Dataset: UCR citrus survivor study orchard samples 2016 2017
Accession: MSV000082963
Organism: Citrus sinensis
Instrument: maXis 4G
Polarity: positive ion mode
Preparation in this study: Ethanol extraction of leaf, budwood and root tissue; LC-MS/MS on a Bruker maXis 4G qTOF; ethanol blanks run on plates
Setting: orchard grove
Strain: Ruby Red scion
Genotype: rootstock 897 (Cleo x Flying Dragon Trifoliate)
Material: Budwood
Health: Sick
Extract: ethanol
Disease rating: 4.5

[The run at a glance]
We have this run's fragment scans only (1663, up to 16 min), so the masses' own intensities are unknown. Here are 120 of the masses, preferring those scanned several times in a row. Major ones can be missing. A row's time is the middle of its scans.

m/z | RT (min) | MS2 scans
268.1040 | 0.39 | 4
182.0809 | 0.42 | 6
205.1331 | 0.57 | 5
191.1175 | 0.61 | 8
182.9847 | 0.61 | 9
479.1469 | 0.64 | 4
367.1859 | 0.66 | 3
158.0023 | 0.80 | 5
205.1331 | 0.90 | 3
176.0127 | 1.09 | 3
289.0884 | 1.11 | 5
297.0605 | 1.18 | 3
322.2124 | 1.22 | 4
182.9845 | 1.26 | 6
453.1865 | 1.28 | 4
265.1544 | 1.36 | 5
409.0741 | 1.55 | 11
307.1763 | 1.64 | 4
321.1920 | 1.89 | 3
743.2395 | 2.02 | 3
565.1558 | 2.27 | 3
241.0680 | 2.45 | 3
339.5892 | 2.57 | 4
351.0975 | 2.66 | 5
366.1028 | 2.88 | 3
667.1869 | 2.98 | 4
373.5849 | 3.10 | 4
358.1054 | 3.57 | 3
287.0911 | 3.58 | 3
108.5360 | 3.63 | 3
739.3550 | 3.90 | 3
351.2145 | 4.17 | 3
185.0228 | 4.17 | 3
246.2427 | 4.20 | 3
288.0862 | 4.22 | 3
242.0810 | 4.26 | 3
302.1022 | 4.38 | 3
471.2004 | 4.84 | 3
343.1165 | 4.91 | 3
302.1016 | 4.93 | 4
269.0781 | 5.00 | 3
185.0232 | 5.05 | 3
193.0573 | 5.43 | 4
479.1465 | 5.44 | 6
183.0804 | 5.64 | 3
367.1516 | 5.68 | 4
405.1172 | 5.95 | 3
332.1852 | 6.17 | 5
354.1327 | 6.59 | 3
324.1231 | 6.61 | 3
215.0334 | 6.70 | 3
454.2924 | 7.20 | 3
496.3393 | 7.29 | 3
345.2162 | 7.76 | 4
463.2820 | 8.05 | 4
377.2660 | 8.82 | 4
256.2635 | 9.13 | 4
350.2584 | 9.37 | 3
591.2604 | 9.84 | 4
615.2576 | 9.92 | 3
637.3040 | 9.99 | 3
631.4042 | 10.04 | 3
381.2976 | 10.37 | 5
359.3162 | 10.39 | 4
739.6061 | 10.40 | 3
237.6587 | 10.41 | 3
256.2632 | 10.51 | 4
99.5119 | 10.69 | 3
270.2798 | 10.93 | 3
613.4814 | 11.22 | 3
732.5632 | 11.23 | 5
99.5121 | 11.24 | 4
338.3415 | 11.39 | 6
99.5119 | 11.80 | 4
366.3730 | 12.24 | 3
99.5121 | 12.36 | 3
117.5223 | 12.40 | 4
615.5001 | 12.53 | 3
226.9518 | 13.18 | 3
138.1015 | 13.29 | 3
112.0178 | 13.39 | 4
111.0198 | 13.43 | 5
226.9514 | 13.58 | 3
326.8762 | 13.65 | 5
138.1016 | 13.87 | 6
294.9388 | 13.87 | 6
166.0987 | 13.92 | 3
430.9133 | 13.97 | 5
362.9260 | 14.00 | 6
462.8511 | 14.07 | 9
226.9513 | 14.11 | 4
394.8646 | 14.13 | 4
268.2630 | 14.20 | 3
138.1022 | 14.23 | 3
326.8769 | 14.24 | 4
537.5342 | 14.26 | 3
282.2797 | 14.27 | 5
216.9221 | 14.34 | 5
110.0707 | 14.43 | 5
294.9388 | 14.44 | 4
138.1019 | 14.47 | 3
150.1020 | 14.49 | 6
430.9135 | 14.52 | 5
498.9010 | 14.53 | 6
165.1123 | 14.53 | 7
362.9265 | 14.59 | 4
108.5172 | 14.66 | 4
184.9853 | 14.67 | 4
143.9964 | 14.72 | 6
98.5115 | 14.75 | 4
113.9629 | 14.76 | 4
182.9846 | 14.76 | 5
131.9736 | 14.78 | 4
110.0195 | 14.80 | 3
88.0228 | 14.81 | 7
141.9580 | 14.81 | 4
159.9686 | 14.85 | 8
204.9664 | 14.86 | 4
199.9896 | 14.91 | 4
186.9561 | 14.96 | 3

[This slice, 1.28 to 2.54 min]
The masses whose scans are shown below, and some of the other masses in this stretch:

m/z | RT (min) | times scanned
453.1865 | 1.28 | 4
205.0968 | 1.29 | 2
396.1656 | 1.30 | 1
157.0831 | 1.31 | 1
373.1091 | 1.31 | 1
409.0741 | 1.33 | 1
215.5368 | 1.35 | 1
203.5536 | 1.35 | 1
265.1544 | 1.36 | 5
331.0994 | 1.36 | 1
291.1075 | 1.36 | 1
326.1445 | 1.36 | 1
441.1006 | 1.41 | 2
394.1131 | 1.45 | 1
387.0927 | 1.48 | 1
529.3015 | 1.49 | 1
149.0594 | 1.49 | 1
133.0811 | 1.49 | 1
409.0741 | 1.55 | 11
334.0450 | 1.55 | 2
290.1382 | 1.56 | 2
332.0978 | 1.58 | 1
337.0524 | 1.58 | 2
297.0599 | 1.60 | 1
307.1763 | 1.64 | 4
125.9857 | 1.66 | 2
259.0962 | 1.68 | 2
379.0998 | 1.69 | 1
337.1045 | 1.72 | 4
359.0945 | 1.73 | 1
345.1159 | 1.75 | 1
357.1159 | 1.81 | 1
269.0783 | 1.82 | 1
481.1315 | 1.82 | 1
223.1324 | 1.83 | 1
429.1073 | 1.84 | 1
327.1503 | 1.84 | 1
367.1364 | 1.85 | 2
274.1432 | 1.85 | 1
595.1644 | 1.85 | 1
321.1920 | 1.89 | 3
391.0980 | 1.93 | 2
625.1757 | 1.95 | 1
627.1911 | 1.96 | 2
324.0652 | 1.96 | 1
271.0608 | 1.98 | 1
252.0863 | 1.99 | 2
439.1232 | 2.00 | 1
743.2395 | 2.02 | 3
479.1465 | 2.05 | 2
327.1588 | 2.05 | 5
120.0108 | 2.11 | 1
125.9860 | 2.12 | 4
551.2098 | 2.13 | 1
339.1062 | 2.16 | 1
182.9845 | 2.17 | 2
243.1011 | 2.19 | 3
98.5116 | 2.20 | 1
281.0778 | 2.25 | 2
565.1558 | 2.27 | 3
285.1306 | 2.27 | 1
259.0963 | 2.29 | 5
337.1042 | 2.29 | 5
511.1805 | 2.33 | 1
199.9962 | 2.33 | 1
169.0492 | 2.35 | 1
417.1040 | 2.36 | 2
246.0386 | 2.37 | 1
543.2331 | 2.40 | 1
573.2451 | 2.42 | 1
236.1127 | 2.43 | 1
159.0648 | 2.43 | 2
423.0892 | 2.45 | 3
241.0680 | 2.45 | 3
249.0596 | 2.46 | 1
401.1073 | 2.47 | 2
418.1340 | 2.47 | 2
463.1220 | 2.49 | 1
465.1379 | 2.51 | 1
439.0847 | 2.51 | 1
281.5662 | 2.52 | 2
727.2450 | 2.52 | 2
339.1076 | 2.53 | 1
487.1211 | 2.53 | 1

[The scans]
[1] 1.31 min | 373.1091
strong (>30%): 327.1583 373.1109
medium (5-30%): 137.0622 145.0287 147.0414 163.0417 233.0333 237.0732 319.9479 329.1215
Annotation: Ion formula probably C14H22NaO10+. This scan alone may not settle the call.

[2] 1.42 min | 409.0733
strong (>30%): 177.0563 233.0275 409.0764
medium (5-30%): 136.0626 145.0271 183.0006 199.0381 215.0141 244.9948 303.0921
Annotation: Tentative formulas, best first: C14H21N2O8S2+, score 0.18. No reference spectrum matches.

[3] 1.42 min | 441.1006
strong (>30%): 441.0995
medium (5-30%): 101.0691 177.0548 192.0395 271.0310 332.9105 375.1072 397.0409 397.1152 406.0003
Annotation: Ion formula probably C17H22NaO12+. This scan alone may not settle the call.

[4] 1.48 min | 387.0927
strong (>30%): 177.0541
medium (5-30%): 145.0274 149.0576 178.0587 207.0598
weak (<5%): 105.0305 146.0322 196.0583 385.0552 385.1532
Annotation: C16H19O11+; most likely C16H18O11 as [M+H]+. No structure assigned. This scan alone may not settle the call.
Structure candidates for C16H18O11 [M+H]+, most likely first: 26% O-Feruloylgalactaric acid, COc1cc(C=CC(=O)OC(C(=O)O)C(O)C(O)C(O)C(=O)O)ccc1O; 74% something else
Peak assignments: 145.0274 C9H5O2+; 177.0541 C10H9O3+

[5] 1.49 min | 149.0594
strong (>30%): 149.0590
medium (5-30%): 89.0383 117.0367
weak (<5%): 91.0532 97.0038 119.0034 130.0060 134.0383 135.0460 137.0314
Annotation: Ion formula probably C9H9O2+. This scan alone may not settle the call.

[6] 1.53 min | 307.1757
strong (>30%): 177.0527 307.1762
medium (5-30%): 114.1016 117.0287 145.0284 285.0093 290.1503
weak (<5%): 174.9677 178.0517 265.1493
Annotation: Tentatively Feruloyl agmatine, COc1cc(C=CC(=O)NCCCCNC(=N)N)ccc1O or a related isomer (C15H22N4O3, [M+H]+).
Structure candidates for C15H22N4O3 [M+H]+, most likely first: 43% Feruloyl agmatine, COc1cc(C=CC(=O)NCCCCNC(=N)N)ccc1O; 57% something else
Peak assignments: 114.1016 C5H12N3+; 117.0287 C3H5N2O3+; 145.0284 C9H5O2+; 290.1503 C15H20N3O3+ (NH3 lost); 307.1762 C15H23N4O3+ (precursor)

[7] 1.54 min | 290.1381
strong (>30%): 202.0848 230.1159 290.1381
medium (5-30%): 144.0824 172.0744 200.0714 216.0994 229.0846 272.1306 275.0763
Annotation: C16H20NO4+; most likely C16H19NO4 as [M+H]+. No structure assigned. This scan alone may not settle the call.
Peak assignments: 172.0744 C11H10NO+; 200.0714 C12H10NO2+ (C4H10O2 lost); 202.0848 C12H12NO2+ (C4H8O2 lost); 229.0846 C14H13O3+ (C2H7NO lost); 230.1159 C14H16NO2+ (C2H4O2 lost); 290.1381 C16H20NO4+ (precursor)

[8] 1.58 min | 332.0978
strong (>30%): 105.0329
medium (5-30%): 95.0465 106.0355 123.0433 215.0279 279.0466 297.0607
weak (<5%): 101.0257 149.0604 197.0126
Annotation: C13H18NO9+; most likely C13H14O9 as [M+NH4]+. No structure assigned. This scan alone may not settle the call.
Structure candidates for C13H14O9 [M+NH4]+, most likely first: 45% 2-benzoyloxy-3,4,5-trihydroxyhexanedioic acid, O=C(OC(C(=O)O)C(O)C(O)C(O)C(=O)O)c1ccccc1; 4% O=C(OC(C(O)C(=O)O)C(O)C(O)C(=O)O)c1ccccc1 (in silico); 51% something else
Peak assignments: 105.0329 C7H5O+; 123.0433 C7H7O2+; 149.0604 C9H9O2+; 297.0607 C13H13O8+ (H2O + NH3 lost)

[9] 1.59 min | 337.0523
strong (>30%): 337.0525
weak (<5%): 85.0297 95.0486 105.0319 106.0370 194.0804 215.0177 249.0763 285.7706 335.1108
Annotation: Elutes with scan 8, and together they fit one molecule, C13H14O9, as [M+NH4]+ there and [M+Na]+ here. The ion is then C13H14NaO9+.

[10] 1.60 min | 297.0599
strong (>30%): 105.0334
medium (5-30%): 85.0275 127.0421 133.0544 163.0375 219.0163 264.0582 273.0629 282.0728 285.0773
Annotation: C13H13O8+; most likely C13H12O8 as [M+H]+. No structure assigned. This scan alone may not settle the call.
Peak assignments: 85.0275 C4H5O2+; 105.0334 C7H5O+; 163.0375 C9H7O3+

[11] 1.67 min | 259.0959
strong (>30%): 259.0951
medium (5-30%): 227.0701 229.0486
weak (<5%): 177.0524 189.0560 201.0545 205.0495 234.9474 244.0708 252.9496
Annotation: C15H15O4+; most likely C15H14O4 as [M+H]+. No structure assigned.
Structure candidates for C15H14O4 [M+H]+, most likely first: 24% Xanthoxyletin, COc1c2c(cc3oc(=O)ccc13)OC(C)(C)C=C2; 7% 5-Methoxyseselin, COc1cc2c(c3oc(=O)ccc13)C=CC(C)(C)O2; 69% something else
Peak assignments: 189.0560 C11H9O3+ (C4H6O lost); 201.0545 C12H9O3+ (C3H6O lost); 205.0495 C11H9O4+ (C4H6 lost); 227.0701 C14H11O3+ (CH4O lost); 229.0486 C13H9O4+ (C2H6 lost); 259.0951 C15H15O4+ (precursor)

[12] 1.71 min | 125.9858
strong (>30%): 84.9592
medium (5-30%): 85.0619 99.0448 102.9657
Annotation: Probably not a sample metabolite as such: calcium adduct ion, CaC3H4NO2+. This scan alone may not settle the call.

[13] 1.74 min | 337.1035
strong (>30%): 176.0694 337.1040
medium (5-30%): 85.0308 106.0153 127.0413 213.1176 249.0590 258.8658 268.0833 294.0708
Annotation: Ion formula probably C18H18NaO5+. This scan alone may not settle the call.

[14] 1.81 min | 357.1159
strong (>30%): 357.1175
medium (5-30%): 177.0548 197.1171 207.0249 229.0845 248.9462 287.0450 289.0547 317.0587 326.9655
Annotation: Ion formula probably C16H21O9+. This scan alone may not settle the call.

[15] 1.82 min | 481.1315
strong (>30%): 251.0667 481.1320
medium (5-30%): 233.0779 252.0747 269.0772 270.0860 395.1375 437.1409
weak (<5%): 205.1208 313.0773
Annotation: Ion formula probably C22H25O12+. This scan alone may not settle the call.

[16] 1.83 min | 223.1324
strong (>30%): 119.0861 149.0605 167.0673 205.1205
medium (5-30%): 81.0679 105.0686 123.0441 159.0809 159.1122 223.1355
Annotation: Ion formula C13H19O3+; adduct and structure open.
Peak assignments: 105.0686 C8H9+; 119.0861 C9H11+; 123.0441 C7H7O2+; 149.0605 C9H9O2+ (C4H10O lost); 159.0809 C11H11O+; 205.1205 C13H17O2+ (H2O lost)

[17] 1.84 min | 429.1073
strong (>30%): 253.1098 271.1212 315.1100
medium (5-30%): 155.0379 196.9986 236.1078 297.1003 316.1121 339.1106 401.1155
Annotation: Tentative formulas, best first: C16H21N4O8S+, score 0.10. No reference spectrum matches.

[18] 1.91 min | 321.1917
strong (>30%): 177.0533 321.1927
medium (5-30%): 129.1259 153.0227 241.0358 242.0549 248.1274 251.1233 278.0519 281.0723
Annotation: Ion formula probably C16H25N4O3+. This scan alone may not settle the call.

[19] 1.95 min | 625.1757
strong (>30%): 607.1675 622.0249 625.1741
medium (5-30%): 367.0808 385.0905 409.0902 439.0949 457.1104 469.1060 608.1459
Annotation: Ion formula probably C28H33O16+.

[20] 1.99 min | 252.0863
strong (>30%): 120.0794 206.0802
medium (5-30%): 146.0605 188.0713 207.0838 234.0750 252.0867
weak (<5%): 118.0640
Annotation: Likely n-carboxyacetyl-d-phenylalanine, O=C(O)CC(=O)NC(Cc1ccccc1)C(=O)O (C12H13NO5, [M+H]+). Class: Carboxylic acids and derivatives.
Structure candidates for C12H13NO5 [M+H]+, most likely first: 73% n-carboxyacetyl-d-phenylalanine, O=C(O)CC(=O)NC(Cc1ccccc1)C(=O)O; 27% something else
Peak assignments: 118.0640 C8H8N+; 120.0794 C8H10N+ phenylalanine immonium; 146.0605 C9H8NO+; 188.0713 C11H10NO2+ (CH2O2 + H2O lost); 206.0802 C11H12NO3+ (CH2O2 lost); 234.0750 C12H12NO4+ (H2O lost); 252.0867 C12H14NO5+ (precursor)

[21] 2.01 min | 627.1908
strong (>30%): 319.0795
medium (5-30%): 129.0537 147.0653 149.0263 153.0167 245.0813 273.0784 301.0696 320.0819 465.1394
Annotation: Tentatively COc1cc(C2Oc3cc(O)cc(O)c3C(=O)C2OC2OC(COC3OC(C)C(O)C(O)C3O)C(O)C(O)C2O)ccc1O or a related isomer (C28H34O16, [M+H]+).
Structure candidates for C28H34O16 [M+H]+, most likely first: 8% COc1cc(C2Oc3cc(O)cc(O)c3C(=O)C2OC2OC(COC3OC(C)C(O)C(O)C3O)C(O)C(O)C2O)ccc1O; 7% COc1ccc(C2Oc3cc(OC4OC(CO)C(O)C(O)C4OC4OC(C)C(O)C(O)C4O)cc(O)c3C(=O)C2O)cc1O; 85% something else
Peak assignments: 129.0537 C6H9O3+; 147.0653 C6H11O4+; 153.0167 C7H5O4+; 245.0813 C14H13O4+; 301.0696 C16H13O6+; 319.0795 C16H15O7+; 465.1394 C22H25O11+

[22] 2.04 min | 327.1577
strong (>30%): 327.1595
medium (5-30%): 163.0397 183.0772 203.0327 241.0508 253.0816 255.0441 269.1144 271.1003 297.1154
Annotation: Ion formula probably C20H23O4+. This scan alone may not settle the call.

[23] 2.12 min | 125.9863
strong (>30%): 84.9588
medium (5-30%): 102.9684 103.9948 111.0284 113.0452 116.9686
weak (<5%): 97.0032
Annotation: Reads as inorganic or metal-containing ion.

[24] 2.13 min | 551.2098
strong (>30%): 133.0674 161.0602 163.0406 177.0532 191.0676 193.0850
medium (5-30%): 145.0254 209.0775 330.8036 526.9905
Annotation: Ion formula probably C27H35O12+. Some main peaks are unassigned, so the spectrum may be mixed.

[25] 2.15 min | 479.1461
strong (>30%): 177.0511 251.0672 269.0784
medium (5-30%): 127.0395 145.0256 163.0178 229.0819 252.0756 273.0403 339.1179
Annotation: Ion formula probably C28H24NaO6+. This scan alone may not settle the call.
Peak assignments: 127.0395 C6H7O3+; 145.0256 C7H6NaO2+; 177.0511 C8H10NaO3+; 229.0819 C12H14NaO3+; 251.0672 C14H12NaO3+; 273.0403 C14H9O6+

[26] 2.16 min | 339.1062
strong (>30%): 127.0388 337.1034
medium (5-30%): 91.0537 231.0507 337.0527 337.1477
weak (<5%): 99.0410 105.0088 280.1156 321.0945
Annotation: Ion formula C16H19O8+; adduct and structure open. This scan alone may not settle the call. Some main peaks are unassigned, so the spectrum may be mixed.

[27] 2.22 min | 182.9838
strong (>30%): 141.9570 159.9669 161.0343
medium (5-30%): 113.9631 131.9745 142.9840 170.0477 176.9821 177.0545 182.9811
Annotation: Reads as inorganic or metal-containing ion. This scan alone may not settle the call.

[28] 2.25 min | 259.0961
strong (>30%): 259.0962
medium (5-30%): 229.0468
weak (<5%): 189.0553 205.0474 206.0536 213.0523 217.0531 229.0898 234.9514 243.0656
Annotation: Ion formula C15H15O4+; adduct and structure open.

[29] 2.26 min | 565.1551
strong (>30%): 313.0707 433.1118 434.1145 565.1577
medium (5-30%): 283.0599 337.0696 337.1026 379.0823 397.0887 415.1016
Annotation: C26H29O14+; most likely C26H28O14 as [M+H]+. No structure assigned.
Structure candidates for C26H28O14 [M+H]+, most likely first: 10% Isovitexin 2''-O-arabinoside, O=c1cc(-c2ccc(O)cc2)oc2cc(O)c(C3OC(CO)C(O)C(O)C3OC3OCC(O)C(O)C3O)c(O)c12; 6% O=c1cc(-c2ccc(O)cc2)oc2c(C3OC(CO)C(O)C(O)C3OC3OCC(O)C(O)C3O)c(O)cc(O)c12; 4% O=c1cc(-c2ccc(O)cc2)oc2c(C3OC(CO)C(O)C(O)C3OC3OC(CO)C(O)C3O)c(O)cc(O)c12; 80% something else
Peak assignments: 283.0599 C16H11O5+; 313.0707 C17H13O6+; 337.0696 C19H13O6+; 397.0887 C21H17O8+; 415.1016 C21H19O9+; 433.1118 C21H21O10+; 565.1577 C26H29O14+ (precursor)

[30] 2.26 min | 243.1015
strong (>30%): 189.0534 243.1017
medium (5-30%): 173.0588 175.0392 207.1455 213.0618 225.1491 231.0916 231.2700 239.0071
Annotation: Ion formula probably C15H15O3+.
Peak assignments: 173.0588 C11H9O2+ (C4H6O lost); 175.0392 C10H7O3+ (C5H8 lost); 189.0534 C11H9O3+ (C4H6 lost); 243.1017 C15H15O3+ (precursor)

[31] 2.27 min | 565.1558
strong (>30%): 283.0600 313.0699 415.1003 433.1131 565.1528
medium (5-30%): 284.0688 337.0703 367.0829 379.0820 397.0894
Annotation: C26H29O14+; most likely C26H28O14 as [M+H]+. No structure assigned.
Structure candidates for C26H28O14 [M+H]+, most likely first: 10% Isovitexin 2''-O-arabinoside, O=c1cc(-c2ccc(O)cc2)oc2cc(O)c(C3OC(CO)C(O)C(O)C3OC3OCC(O)C(O)C3O)c(O)c12; 6% O=c1cc(-c2ccc(O)cc2)oc2c(C3OC(CO)C(O)C(O)C3OC3OCC(O)C(O)C3O)c(O)cc(O)c12; 4% O=c1cc(-c2ccc(O)cc2)oc2c(C3OC(CO)C(O)C(O)C3OC3OC(CO)C(O)C3O)c(O)cc(O)c12; 80% something else
Peak assignments: 283.0600 C16H11O5+; 313.0699 C17H13O6+; 337.0703 C19H13O6+; 367.0829 C20H15O7+; 397.0894 C21H17O8+; 415.1003 C21H19O9+; 433.1131 C21H21O10+; 565.1528 C26H29O14+ (precursor)

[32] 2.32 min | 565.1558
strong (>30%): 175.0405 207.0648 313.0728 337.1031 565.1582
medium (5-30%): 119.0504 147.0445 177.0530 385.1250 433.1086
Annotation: Ion formula probably C26H29O14+.
Peak assignments: 119.0504 C8H7O+; 147.0445 C9H7O2+; 177.0530 C10H9O3+; 207.0648 C11H11O4+; 313.0728 C17H13O6+; 385.1250 C21H21O7+; 433.1086 C21H21O10+; 565.1582 C26H29O14+ (precursor)

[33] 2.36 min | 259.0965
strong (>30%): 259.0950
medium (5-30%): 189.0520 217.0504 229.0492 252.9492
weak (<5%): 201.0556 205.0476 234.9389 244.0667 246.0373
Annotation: Ion formula C15H15O4+; adduct and structure open.

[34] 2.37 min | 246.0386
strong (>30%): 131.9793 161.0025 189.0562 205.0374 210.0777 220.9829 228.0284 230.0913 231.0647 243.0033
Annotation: Precursor loses H2O to 228.0284. No formula scored well. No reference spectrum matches.

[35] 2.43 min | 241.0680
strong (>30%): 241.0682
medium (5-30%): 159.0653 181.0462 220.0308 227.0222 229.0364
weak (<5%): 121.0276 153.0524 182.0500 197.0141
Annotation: Ion formula C9H14NaO6+; adduct and structure open.

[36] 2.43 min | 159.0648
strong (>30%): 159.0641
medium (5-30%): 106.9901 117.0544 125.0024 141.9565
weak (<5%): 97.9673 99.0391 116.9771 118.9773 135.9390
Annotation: Ion formula probably C7H11O4+.

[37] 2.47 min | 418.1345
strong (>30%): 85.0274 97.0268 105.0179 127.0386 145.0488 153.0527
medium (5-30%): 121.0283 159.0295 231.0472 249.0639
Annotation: Ion formula probably C17H24NO11+.
Peak assignments: 85.0274 C4H5O2+; 105.0179 C3H5O4+; 121.0283 C7H5O2+; 127.0386 C6H7O3+; 145.0488 C6H9O4+; 159.0295 C6H7O5+

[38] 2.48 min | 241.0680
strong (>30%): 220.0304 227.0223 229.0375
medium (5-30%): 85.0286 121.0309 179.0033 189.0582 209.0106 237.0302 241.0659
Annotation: Ion formula probably C9H14NaO6+. This scan alone may not settle the call. Some main peaks are unassigned, so the spectrum may be mixed.

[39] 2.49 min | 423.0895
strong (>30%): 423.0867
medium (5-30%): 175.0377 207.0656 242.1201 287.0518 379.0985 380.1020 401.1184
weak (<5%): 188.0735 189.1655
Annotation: Ion formula probably C17H20NaO11+.

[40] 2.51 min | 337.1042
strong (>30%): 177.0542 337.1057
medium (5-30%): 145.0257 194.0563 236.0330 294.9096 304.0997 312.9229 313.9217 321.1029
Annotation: Ion formula probably C18H18NaO5+.
Structure candidates for C18H18O5 [M+Na]+, most likely first: 10% COc1cc(C=CC(=O)OCCOc2ccccc2)ccc1O; 90% something else
Peak assignments: 145.0257 C7H6NaO2+; 177.0542 C10H9O3+; 337.1057 C18H18NaO5+ (precursor)

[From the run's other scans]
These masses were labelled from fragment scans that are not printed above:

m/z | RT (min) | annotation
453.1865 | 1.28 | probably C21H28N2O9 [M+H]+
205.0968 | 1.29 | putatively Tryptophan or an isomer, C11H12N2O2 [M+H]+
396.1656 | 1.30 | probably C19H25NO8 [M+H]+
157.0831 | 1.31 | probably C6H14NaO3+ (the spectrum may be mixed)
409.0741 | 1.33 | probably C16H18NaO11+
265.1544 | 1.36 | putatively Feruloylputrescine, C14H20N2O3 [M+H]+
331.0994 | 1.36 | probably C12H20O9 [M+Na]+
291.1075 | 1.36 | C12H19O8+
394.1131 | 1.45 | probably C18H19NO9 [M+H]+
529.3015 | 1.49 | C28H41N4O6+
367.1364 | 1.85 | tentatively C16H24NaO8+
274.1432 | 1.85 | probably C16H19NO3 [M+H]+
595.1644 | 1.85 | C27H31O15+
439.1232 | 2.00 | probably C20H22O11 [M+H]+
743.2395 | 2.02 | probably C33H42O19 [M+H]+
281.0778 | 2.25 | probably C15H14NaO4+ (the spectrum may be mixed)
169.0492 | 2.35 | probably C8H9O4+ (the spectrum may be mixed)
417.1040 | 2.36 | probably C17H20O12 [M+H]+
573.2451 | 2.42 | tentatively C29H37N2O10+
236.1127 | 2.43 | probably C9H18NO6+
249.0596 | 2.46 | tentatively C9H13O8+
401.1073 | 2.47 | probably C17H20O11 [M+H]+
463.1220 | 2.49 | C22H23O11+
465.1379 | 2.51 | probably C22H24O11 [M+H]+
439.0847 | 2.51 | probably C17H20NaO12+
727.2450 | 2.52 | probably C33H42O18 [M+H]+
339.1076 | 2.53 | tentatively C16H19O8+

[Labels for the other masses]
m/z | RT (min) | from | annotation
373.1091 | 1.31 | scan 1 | tentatively C14H22NaO10+
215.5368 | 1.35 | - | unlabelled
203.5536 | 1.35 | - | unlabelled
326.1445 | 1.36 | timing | probably [M+NH4]+ of the molecule that gives 331.0994 (C12H20O9)
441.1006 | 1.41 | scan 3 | tentatively C17H22NaO12+
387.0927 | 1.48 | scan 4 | probably C16H18O11 [M+H]+
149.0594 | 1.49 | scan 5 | tentatively C9H9O2+
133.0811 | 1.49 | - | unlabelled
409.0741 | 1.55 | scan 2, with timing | probably [M+Na]+ of the molecule that gives 387.0927 (C16H18O11)
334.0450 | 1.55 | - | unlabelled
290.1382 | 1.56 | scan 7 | probably C16H19NO4 [M+H]+
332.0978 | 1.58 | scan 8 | probably C13H14O9 [M+NH4]+
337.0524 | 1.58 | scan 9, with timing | probably [M+Na]+ of the molecule that gives 332.0978 (C13H14O9)
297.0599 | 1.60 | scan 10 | probably C13H12O8 [M+H]+
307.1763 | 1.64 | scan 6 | tentatively Feruloyl agmatine or an isomer, C15H22N4O3 [M+H]+
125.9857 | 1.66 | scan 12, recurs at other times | probably a calcium adduct ion (perhaps background, or a peak's tail)
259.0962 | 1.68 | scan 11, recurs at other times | probably C15H14O4 [M+H]+ (perhaps background, or a peak's tail)
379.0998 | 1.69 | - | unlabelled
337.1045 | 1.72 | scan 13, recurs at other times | tentatively C18H18NaO5+ (perhaps background, or a peak's tail)
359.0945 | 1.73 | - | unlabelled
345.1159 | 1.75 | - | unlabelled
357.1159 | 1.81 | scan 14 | tentatively C16H21O9+
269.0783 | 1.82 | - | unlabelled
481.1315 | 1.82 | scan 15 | tentatively C22H25O12+
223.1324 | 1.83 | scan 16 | C13H19O3+
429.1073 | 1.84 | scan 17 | unlabelled
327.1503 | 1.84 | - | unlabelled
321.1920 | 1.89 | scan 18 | tentatively C16H25N4O3+
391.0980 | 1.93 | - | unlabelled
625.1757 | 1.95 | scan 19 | tentatively C28H33O16+
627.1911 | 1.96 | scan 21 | tentatively COc1cc(C2Oc3cc(O)cc(O)c3C(=O)C2OC2OC(COC3OC(C)C(O)C(O)C3O)C(O)C(O)C2O)ccc1O or an isomer, C28H34O16 [M+H]+
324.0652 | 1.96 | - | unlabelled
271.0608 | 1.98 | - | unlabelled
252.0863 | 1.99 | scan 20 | likely n-carboxyacetyl-d-phenylalanine, C12H13NO5 [M+H]+
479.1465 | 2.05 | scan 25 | tentatively C28H24NaO6+
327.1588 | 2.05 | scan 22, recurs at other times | tentatively C20H23O4+ (perhaps background, or a peak's tail)
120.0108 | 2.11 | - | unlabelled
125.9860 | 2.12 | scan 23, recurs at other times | probably an inorganic or metal-containing ion (perhaps background, or a peak's tail)
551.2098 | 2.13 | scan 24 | tentatively C27H35O12+ (the spectrum may be mixed)
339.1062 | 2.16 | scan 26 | probably C16H19O8+ (the spectrum may be mixed)
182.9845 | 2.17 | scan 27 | probably an inorganic or metal-containing ion
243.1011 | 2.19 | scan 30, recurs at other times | tentatively C15H15O3+ (perhaps background, or a peak's tail)
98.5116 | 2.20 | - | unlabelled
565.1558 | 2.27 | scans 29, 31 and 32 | probably C26H28O14 [M+H]+
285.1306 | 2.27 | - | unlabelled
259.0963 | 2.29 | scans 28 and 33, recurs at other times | probably C15H15O4+ (perhaps background, or a peak's tail)
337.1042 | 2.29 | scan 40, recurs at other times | tentatively C18H18NaO5+ (perhaps background, or a peak's tail)
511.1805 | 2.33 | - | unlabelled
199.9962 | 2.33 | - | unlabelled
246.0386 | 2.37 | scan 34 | unlabelled
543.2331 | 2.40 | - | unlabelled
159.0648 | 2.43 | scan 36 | tentatively C7H11O4+
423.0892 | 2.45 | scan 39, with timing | probably [M+Na]+ of the molecule that gives 401.1073 (C17H20O11)
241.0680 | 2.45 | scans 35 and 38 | probably C9H14NaO6+
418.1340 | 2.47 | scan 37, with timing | probably [M+NH4]+ of the molecule that gives 401.1073 (C17H20O11)
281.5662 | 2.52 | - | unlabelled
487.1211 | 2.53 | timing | probably [M+Na]+ of the molecule that gives 465.1379 (C22H24O11)

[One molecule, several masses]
- At 1.36 min, 2 masses probably come from one molecule, C12H20O9: 331.0994 [M+Na]+ and 326.1445 [M+NH4]+.
- At 1.48 min, 2 masses probably come from one molecule, C16H18O11: 387.0927 [M+H]+ and 409.0741 [M+Na]+.
- At 1.58 min, 2 masses probably come from one molecule, C13H14O9: 332.0978 [M+NH4]+ and 337.0524 [M+Na]+.
- At 2.47 min, 3 masses probably come from one molecule, C17H20O11: 401.1073 [M+H]+, 423.0892 [M+Na]+ and 418.1340 [M+NH4]+.
- At 2.51 min, 2 masses probably come from one molecule, C22H24O11: 465.1379 [M+H]+ and 487.1211 [M+Na]+.